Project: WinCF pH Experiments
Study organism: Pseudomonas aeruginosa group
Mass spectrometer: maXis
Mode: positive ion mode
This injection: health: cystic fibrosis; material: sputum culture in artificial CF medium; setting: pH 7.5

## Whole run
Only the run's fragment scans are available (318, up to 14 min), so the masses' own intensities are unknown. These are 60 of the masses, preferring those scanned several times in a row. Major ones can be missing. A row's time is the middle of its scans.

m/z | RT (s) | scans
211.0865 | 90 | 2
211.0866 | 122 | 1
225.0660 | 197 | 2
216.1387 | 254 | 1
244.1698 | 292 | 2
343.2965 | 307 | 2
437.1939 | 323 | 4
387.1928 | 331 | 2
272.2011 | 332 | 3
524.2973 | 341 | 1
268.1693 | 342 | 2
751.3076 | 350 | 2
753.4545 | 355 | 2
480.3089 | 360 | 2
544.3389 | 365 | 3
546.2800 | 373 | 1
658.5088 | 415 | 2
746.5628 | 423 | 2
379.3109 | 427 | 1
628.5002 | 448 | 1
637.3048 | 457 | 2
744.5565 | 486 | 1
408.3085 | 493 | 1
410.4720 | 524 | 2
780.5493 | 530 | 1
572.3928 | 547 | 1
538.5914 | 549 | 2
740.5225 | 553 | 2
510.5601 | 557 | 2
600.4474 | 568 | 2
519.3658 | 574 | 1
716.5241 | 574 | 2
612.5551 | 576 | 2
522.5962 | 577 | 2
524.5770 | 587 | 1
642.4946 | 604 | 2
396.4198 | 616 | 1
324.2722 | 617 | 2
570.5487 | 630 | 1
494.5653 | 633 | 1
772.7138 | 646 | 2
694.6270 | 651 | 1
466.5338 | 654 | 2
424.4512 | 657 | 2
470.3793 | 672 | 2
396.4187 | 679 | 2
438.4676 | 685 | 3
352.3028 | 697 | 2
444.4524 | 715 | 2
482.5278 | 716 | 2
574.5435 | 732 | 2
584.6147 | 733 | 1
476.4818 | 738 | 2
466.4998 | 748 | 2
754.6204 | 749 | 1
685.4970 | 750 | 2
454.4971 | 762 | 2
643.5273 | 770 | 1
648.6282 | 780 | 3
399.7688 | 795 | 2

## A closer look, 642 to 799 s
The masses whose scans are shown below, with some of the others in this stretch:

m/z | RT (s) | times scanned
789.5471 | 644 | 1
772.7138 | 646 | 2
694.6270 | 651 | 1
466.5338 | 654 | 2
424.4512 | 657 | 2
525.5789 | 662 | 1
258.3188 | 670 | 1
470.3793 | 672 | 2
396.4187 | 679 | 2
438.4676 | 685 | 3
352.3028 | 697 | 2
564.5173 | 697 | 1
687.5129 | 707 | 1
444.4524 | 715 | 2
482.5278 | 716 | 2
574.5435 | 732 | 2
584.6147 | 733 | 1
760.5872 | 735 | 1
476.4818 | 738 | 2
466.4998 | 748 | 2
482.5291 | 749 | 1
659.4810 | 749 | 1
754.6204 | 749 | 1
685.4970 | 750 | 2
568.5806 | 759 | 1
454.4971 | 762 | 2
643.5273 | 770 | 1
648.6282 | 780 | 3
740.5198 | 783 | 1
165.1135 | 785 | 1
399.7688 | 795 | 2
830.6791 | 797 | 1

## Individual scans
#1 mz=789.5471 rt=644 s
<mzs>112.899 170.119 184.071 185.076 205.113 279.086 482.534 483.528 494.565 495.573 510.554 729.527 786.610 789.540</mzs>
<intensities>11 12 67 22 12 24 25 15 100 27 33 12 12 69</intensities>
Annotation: Precursor loses C2H4O2 to 729.527.

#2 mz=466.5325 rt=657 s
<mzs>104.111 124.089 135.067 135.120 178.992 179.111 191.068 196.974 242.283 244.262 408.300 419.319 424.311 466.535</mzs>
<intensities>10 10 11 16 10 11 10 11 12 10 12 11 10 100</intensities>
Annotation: Tentative composition C32H68N+. A better scan would help confirm this.

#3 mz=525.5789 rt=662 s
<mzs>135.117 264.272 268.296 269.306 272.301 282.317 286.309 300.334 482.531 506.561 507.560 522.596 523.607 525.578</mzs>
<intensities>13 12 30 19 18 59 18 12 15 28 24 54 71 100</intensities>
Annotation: Small ions: 135.117 C10H15+.

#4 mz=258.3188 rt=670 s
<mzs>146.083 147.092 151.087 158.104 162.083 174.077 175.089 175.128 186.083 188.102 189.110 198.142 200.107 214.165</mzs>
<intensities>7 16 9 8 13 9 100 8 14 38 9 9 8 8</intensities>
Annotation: No confident match or formula.

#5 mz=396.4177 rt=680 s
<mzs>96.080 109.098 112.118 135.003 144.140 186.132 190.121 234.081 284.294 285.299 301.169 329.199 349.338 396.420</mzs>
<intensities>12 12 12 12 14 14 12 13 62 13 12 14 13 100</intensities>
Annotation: Tentative composition C26H54NO+. A better scan would help confirm this. Some main peaks are unassigned, so the spectrum may be mixed.

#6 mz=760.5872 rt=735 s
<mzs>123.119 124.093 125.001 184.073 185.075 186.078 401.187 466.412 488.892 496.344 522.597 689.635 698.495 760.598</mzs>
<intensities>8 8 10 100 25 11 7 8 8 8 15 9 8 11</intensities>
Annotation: Likely the lipid PC 34:1 (C42H82NO8P, [M+H]+). Confidence 0.75.
Assigned peaks:
m/z 522.597 C36H76N+
m/z 184.073 C5H15NO4P+

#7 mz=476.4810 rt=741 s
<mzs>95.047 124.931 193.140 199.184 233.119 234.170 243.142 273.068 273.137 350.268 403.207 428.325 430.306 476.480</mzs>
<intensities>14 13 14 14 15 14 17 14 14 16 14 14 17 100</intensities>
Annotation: Tentative composition C30H63NNaO+. Another ion of the same compound would help confirm this. Some main peaks are unassigned, so the spectrum may be mixed.

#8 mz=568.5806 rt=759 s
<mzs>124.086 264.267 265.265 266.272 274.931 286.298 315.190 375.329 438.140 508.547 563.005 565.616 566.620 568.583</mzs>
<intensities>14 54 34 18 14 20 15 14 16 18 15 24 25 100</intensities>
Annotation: Small ions: 124.086 C6H10N3+.

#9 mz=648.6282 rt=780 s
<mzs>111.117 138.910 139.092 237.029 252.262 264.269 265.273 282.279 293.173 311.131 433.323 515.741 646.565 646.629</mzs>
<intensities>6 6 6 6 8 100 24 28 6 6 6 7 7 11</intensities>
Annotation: The fragments point to ceramide: Cer 18:1;O2/24:1, C42H81NO3, [M+H]+.
Assigned peaks:
m/z 282.279 C18H36NO+
m/z 264.269 C18H34N+
m/z 111.117 C8H15+

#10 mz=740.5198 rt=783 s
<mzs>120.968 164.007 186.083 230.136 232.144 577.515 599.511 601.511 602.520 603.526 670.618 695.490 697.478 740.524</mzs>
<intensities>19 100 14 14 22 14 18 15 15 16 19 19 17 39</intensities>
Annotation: A weak lead: PE 34:1, C39H76NO8P, [M+Na]+. Confidence 0.68.
Assigned peaks:
m/z 740.524 C39H76NNaO8P+ (precursor)
m/z 697.478 C37H71NaO8P+ (C2H5N lost)
m/z 599.511 C34H73NaO4P+ (C5H3NO4 lost)
m/z 230.136 C9H21NNaO4+
m/z 120.968 C2H2O4P+

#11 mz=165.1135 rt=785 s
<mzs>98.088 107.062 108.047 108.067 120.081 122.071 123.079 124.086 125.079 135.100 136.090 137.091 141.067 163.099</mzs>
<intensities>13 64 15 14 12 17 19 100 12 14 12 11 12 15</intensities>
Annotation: The ion is C8H13N4+.

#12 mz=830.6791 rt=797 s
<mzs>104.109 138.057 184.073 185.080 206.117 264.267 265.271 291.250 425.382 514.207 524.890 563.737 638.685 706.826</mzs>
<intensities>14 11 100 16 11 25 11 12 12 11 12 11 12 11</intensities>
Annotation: A weak lead: SM 42:2;O3, C47H93N2O7P, [M+H]+. What was isolated is the M+1 isotope of that ion. Confidence 0.59.

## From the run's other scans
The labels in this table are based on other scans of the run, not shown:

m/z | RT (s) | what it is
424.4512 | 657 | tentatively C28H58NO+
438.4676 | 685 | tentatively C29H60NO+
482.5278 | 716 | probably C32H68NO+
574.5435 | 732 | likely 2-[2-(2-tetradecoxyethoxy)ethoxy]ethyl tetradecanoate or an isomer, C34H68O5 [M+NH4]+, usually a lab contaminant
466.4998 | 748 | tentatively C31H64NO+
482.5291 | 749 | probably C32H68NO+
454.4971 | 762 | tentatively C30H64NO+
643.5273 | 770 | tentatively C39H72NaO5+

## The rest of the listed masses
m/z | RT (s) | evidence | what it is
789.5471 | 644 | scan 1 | unlabelled
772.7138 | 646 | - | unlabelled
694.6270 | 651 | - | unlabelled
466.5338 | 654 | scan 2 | tentatively C32H68N+
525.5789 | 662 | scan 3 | unlabelled
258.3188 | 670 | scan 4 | unlabelled
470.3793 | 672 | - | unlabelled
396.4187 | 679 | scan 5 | tentatively C26H54NO+ (the spectrum may be mixed)
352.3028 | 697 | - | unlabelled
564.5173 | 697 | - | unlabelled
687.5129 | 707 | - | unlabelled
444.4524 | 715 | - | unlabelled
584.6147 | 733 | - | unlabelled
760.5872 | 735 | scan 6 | likely PC 34:1, C42H82NO8P [M+H]+
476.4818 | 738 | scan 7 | tentatively C30H63NNaO+ (the spectrum may be mixed)
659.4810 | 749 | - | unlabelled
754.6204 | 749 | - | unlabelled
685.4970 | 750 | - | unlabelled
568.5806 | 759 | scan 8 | unlabelled
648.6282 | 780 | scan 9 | Cer 18:1;O2/24:1, C42H81NO3 [M+H]+
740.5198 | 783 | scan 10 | tentatively PE 34:1, C39H76NO8P [M+Na]+
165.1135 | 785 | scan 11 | probably C8H13N4+
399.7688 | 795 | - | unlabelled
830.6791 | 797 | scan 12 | perhaps an isotope peak of C47H94N2O7P+